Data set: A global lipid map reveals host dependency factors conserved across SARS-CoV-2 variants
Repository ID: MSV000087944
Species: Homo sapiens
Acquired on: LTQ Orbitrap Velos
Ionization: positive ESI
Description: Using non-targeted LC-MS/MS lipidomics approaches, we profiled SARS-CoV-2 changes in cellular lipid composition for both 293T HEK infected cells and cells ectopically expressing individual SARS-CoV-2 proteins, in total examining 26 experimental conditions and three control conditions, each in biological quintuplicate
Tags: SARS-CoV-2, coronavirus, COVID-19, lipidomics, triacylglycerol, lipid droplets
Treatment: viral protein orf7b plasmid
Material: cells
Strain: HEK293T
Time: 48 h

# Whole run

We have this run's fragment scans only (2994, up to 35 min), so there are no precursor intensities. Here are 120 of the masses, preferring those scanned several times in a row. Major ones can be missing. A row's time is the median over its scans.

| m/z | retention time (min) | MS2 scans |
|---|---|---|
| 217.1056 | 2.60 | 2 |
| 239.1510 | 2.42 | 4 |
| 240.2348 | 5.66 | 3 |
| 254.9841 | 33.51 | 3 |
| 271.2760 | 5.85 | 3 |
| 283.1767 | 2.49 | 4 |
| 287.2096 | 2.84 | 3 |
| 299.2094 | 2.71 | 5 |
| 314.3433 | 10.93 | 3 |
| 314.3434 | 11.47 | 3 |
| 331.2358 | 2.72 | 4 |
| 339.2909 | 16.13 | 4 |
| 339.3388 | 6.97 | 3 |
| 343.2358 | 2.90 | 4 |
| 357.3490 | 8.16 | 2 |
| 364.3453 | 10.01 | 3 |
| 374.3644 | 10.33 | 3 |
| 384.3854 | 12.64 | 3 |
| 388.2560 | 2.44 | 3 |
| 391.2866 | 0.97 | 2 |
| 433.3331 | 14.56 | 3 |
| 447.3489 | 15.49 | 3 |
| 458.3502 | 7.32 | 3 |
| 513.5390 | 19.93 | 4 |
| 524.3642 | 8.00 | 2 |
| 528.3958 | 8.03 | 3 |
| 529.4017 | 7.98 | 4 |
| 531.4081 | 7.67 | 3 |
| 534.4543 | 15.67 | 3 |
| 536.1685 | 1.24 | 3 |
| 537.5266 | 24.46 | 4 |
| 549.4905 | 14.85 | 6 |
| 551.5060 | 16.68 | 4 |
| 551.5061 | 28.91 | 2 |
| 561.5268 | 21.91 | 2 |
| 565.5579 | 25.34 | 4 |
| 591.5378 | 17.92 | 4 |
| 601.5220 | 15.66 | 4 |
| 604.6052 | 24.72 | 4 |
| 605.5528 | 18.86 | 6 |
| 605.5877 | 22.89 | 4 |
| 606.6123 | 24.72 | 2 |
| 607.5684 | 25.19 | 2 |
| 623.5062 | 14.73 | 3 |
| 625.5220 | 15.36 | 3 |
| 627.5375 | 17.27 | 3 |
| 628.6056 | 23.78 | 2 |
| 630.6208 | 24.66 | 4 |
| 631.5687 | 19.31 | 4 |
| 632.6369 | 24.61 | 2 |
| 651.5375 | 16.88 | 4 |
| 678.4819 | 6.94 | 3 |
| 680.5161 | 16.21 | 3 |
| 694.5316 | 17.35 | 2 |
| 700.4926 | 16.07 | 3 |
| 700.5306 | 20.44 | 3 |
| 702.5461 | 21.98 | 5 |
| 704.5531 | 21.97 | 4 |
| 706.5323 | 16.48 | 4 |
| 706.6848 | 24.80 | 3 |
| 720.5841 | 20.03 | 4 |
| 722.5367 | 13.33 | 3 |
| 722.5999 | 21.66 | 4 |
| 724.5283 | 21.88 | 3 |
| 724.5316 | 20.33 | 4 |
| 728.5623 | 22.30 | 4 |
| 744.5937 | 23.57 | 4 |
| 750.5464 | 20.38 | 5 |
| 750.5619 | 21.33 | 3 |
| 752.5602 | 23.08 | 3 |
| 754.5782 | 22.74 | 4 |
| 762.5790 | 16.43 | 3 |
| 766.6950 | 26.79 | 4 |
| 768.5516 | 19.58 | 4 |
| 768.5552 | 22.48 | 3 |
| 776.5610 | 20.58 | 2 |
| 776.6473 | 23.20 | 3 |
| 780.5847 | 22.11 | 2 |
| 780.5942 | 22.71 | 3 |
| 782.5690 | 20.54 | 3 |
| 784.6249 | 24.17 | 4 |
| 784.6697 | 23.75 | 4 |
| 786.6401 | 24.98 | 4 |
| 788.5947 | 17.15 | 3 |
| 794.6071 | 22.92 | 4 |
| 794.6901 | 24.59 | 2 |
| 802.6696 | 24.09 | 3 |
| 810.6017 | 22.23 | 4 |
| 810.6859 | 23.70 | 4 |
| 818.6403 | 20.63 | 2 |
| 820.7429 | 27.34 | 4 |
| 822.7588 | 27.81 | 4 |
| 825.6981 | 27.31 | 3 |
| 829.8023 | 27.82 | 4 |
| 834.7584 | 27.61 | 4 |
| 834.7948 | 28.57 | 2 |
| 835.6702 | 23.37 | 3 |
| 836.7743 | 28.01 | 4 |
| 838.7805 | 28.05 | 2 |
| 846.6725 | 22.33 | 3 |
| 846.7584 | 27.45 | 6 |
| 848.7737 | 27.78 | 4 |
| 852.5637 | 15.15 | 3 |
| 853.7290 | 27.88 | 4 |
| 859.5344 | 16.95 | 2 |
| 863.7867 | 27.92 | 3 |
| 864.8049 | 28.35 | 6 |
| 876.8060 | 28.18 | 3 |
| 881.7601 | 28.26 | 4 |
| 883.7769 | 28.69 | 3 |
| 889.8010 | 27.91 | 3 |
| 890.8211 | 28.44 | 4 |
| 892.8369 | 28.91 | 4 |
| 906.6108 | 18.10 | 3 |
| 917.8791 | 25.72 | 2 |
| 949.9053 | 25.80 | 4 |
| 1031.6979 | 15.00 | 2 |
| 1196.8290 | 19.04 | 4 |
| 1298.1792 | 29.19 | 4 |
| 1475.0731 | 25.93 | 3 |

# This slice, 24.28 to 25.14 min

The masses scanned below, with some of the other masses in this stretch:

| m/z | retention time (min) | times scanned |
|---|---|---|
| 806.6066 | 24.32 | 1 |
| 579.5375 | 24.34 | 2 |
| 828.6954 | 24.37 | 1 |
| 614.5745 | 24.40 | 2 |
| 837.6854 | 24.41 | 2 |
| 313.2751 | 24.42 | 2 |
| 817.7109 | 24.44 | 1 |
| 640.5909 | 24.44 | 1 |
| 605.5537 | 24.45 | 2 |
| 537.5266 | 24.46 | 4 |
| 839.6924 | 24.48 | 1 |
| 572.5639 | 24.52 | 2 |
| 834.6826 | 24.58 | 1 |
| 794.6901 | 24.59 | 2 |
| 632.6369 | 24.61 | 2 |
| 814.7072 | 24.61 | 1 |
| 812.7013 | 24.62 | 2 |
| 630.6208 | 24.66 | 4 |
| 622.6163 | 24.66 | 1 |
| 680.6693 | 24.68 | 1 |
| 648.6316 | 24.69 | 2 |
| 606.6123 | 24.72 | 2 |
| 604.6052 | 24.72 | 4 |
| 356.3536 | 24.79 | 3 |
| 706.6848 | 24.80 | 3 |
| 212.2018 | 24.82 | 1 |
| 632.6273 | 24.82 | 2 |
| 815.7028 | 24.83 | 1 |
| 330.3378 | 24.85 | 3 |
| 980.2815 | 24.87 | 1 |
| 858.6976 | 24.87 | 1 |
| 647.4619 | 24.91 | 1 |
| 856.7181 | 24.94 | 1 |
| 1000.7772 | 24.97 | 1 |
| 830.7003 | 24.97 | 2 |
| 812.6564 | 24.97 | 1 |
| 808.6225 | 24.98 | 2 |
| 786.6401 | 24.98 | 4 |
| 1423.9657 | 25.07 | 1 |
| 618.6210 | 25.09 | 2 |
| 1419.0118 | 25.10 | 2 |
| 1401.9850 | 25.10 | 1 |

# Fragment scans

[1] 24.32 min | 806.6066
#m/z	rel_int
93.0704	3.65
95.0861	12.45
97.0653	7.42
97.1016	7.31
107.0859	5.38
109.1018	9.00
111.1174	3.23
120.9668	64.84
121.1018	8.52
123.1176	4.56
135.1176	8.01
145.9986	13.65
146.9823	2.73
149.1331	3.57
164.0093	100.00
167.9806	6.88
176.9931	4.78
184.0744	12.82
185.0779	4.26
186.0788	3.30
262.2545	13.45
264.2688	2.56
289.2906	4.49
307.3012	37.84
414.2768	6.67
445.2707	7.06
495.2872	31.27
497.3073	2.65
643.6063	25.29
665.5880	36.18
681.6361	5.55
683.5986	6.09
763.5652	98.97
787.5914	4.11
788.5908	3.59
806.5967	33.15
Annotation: Ion formula probably C45H86NNaO7P+. Confidence 0.65.
Peak assignments:
763.5652 C43H81NaO7P+
683.5986 C43H80NaO4+
681.6361 C43H86O3P+
643.6063 C43H79O3+
495.2872 C25H45NaO6P+
445.2707 C21H43NaO6P+
414.2768 C20H42NNaO4P+
307.3012 C21H39O+
289.2906 C21H37+
262.2545 C18H32N+
176.9931 C3H7NaO5P+
164.0093 C2H8NNaO4P+
145.9986 C2H6NNaO3P+
135.1176 C10H15+
123.1176 C9H15+
121.1018 C9H13+
109.1018 C8H13+
107.0859 C8H11+
97.1016 C7H13+
97.0653 C6H9O+
95.0861 C7H11+

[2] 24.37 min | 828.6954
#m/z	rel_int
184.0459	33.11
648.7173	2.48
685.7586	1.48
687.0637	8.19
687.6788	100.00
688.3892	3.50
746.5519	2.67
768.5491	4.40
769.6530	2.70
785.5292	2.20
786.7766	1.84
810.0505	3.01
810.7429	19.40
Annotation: Ion formula probably C48H94NO9+. A better scan would help confirm this.

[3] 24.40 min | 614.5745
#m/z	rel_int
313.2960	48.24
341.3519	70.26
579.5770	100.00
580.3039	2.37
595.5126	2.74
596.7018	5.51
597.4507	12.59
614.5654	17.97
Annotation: Ion formula probably C37H76NO5+. A better scan would help confirm this.

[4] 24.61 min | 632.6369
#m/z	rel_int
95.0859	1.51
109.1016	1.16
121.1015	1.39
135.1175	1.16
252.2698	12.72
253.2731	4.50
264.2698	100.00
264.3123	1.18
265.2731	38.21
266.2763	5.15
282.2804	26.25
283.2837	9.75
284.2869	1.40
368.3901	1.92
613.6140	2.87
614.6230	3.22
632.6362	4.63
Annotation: Ion formula C42H82NO2+; adduct and structure open. Confidence 1.00. Likely class: Sphingolipids.
Peak assignments:
632.6362 C42H82NO2+ precursor
282.2804 C18H36NO+
264.2698 C18H34N+
252.2698 C17H34N+

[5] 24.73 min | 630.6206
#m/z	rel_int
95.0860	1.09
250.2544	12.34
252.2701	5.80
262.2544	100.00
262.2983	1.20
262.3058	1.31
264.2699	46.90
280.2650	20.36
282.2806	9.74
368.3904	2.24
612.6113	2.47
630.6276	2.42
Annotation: Lipid: Cer 42:2;O2 (C42H81NO3, [M+H-H2O]+).
Peak assignments:
630.6276 C42H80NO2+ precursor
282.2806 C18H36NO+
280.2650 C18H34NO+
264.2699 C18H34N+
262.2544 C18H32N+
252.2701 C17H34N+
250.2544 C17H32N+

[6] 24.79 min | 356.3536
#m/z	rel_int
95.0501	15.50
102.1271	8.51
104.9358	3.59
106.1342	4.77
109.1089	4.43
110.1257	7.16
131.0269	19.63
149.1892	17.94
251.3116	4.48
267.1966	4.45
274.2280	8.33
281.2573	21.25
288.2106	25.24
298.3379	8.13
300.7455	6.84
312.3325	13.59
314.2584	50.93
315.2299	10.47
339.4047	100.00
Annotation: Ion formula probably C22H46NO2+. Much of the strong signal is not assigned to this ion.

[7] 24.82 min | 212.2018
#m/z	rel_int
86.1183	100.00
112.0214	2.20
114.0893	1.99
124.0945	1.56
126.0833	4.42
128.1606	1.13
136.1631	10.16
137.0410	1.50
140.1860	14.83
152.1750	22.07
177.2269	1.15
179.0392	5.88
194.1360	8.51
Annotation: Ion formula probably C13H26NO+. Much of the strong signal is not assigned to this ion.

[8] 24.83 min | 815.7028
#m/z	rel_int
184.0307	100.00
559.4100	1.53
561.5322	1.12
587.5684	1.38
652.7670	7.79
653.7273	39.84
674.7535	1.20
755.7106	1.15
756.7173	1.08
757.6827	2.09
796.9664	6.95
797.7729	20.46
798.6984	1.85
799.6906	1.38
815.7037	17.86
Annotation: Ion formula probably C47H96N2O6P+. A better scan would help confirm this.

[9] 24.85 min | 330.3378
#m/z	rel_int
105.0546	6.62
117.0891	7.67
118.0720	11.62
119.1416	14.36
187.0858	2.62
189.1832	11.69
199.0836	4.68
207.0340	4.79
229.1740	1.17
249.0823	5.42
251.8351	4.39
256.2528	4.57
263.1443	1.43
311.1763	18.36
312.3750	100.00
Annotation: Ion formula probably C20H44NO2+. Much of the strong signal is not assigned to this ion.

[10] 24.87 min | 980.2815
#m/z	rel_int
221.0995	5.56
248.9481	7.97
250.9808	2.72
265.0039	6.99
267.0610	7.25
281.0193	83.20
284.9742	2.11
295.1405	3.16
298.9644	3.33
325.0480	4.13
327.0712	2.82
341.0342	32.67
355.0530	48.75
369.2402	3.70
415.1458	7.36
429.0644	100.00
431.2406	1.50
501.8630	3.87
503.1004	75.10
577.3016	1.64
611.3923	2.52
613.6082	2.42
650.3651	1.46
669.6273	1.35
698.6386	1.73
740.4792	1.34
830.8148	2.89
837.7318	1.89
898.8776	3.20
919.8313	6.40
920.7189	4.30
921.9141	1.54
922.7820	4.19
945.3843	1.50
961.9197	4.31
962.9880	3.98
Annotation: Reads as siloxane background ion. A better scan would help confirm this. Confidence 0.93.

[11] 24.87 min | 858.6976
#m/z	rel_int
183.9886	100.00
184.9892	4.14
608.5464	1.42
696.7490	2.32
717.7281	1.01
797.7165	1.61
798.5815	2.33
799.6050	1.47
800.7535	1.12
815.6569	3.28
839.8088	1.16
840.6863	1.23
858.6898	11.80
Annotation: Ion formula probably C49H97NO8P+. A better scan would help confirm this.

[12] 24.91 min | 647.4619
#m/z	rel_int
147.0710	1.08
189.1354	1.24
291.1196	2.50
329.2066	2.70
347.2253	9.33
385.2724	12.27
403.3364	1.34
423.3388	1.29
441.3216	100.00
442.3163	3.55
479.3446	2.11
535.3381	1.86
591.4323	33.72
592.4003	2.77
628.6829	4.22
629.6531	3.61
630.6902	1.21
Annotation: Ion formula C42H64O3P+; adduct and structure open. A better scan would help confirm this. Much of the strong signal is not assigned to this ion.

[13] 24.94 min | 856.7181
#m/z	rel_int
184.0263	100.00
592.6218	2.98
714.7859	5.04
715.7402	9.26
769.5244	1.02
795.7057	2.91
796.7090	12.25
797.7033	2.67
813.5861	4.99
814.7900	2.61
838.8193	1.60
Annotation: Ion formula probably C50H99NO7P+. A better scan would help confirm this. Much of the strong signal is not assigned to this ion.

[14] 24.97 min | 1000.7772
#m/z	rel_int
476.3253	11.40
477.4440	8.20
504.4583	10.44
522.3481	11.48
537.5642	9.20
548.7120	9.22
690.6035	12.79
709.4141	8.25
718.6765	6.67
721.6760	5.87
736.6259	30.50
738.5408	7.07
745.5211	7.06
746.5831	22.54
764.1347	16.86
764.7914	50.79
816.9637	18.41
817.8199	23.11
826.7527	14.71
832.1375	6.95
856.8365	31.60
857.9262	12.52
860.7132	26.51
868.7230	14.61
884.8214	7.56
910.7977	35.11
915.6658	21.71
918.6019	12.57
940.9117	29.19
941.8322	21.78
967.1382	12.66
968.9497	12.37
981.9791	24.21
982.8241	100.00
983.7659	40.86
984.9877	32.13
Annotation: Ion formula probably C60H107NO8P+. A better scan would help confirm this.

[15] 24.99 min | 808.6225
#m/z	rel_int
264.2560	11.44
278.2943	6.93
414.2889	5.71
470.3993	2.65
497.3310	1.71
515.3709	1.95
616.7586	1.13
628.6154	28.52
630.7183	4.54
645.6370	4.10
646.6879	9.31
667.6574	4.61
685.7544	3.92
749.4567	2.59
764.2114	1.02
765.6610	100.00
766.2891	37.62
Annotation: Ion formula probably C47H87NO7P+. A better scan would help confirm this. Much of the strong signal is not assigned to this ion.

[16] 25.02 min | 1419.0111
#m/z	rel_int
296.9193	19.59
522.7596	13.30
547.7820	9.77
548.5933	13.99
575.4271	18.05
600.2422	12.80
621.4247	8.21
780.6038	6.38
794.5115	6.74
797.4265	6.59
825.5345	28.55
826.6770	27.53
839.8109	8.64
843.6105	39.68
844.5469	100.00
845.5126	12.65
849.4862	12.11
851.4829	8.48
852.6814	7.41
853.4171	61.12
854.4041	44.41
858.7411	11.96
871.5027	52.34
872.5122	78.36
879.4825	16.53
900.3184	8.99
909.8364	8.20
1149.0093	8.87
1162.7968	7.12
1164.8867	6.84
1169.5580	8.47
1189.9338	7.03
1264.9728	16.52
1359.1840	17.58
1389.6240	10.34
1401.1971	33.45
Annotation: Ion formula probably C77H146NO17P2+. Much of the strong signal is not assigned to this ion.

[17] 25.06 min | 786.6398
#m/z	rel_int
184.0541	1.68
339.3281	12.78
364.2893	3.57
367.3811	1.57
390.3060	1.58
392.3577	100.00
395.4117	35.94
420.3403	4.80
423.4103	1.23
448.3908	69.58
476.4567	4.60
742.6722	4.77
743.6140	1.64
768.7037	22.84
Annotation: Ion formula C45H89NO7P+; adduct and structure open. A better scan would help confirm this.

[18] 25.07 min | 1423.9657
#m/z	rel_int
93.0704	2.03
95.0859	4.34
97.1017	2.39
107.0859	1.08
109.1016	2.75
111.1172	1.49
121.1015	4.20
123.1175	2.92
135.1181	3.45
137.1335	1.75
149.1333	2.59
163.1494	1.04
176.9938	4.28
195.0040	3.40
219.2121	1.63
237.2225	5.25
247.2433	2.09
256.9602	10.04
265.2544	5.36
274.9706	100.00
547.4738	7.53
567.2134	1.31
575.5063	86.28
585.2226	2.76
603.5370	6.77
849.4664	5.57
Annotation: Tentatively the lipid CL 68:4 (C77H142O17P2, [M+Na]+). Confidence 0.53.
Peak assignments:
274.9706 C3H10NaO9P2+
265.2544 C18H33O+
256.9602 C3H8NaO8P2+
237.2225 C16H29O+
176.9938 C3H7NaO5P+
121.1015 C9H13+
95.0859 C7H11+

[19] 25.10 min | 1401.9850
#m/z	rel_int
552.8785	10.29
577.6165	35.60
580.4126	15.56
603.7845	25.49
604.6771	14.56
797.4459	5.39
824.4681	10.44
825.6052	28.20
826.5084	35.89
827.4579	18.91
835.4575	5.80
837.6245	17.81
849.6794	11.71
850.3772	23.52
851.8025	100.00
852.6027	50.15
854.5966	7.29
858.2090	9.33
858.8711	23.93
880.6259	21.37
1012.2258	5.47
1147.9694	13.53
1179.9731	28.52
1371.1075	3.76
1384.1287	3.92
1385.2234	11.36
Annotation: Appears at about the same time as scan 18, and together they fit one molecule, C77H142O17P2, as [M+Na]+ there and [M+H]+ here. That would make the ion C77H143O17P2+.

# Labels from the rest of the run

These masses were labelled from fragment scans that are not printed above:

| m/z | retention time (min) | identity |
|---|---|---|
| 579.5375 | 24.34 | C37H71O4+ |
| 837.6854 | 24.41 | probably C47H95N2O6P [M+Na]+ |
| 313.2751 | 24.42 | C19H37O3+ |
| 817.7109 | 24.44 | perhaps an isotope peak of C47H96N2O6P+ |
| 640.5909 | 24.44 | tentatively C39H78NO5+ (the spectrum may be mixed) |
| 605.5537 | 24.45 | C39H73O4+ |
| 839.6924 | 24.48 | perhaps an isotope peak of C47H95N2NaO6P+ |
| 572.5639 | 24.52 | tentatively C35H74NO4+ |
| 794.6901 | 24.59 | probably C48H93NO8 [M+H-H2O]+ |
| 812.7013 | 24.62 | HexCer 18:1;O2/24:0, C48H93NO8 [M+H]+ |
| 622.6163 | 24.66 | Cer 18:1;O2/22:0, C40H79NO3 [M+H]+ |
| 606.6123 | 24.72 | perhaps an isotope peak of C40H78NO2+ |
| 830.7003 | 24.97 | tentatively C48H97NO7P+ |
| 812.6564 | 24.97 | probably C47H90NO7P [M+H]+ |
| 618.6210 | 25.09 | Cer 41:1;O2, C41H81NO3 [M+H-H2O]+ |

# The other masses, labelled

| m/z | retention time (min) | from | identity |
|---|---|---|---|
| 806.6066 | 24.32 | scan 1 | tentatively C45H86NNaO7P+ |
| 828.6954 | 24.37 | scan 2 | tentatively C48H94NO9+ |
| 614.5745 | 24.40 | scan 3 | tentatively C37H76NO5+ |
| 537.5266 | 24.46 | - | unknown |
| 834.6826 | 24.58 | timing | probably [M+Na]+ of the molecule that gives 812.7013 (HexCer 18:1;O2/24:0) |
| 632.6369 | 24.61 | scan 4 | C42H82NO2+ |
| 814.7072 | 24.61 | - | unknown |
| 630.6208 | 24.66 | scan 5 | Cer 42:2;O2, C42H81NO3 [M+H-H2O]+ |
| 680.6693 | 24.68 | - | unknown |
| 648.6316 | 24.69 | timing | probably [M+H]+ of the molecule that gives 630.6208 (Cer 42:2;O2) |
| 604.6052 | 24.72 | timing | probably [M+H-H2O]+ of the molecule that gives 622.6163 (Cer 18:1;O2/22:0) |
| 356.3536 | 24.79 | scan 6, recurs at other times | tentatively C22H46NO2+ (the spectrum may be mixed) (perhaps background, or a peak's tail) |
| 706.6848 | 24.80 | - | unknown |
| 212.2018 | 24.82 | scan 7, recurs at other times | tentatively C13H26NO+ (the spectrum may be mixed) (perhaps background, or a peak's tail) |
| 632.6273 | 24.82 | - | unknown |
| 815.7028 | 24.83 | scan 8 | tentatively C47H96N2O6P+ |
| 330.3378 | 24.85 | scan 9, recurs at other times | tentatively C20H44NO2+ (the spectrum may be mixed) (perhaps background, or a peak's tail) |
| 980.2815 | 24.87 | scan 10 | probably a siloxane background ion |
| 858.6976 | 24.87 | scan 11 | tentatively C49H97NO8P+ |
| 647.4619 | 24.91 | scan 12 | probably C42H64O3P+ (the spectrum may be mixed) |
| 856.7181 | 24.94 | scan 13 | tentatively C50H99NO7P+ (the spectrum may be mixed) |
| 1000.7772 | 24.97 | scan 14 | tentatively C60H107NO8P+ |
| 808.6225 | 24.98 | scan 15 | tentatively C47H87NO7P+ (the spectrum may be mixed) |
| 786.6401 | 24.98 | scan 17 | probably C45H89NO7P+ |
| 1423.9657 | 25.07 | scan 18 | tentatively CL 68:4, C77H142O17P2 [M+Na]+ |
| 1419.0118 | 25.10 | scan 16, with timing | probably [M+NH4]+ of the molecule that gives 1423.9657 (tentatively CL 68:4) |
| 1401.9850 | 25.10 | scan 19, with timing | probably [M+H]+ of the molecule that gives 1423.9657 (tentatively CL 68:4) |

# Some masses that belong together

- At 24.62 min, 2 masses probably come from one molecule, HexCer 18:1;O2/24:0 (C48H93NO8): 812.7013 [M+H]+ and 834.6826 [M+Na]+.
- At 24.66 min, 2 masses probably come from one molecule, Cer 42:2;O2 (C42H81NO3): 630.6208 [M+H-H2O]+ and 648.6316 [M+H]+.
- At 24.66 min, 2 masses probably come from one molecule, Cer 18:1;O2/22:0 (C40H79NO3): 622.6163 [M+H]+ and 604.6052 [M+H-H2O]+.
- At 25.07 min, 3 masses probably come from one molecule, tentatively CL 68:4 (C77H142O17P2): 1423.9657 [M+Na]+, 1401.9850 [M+H]+ and 1419.0118 [M+NH4]+.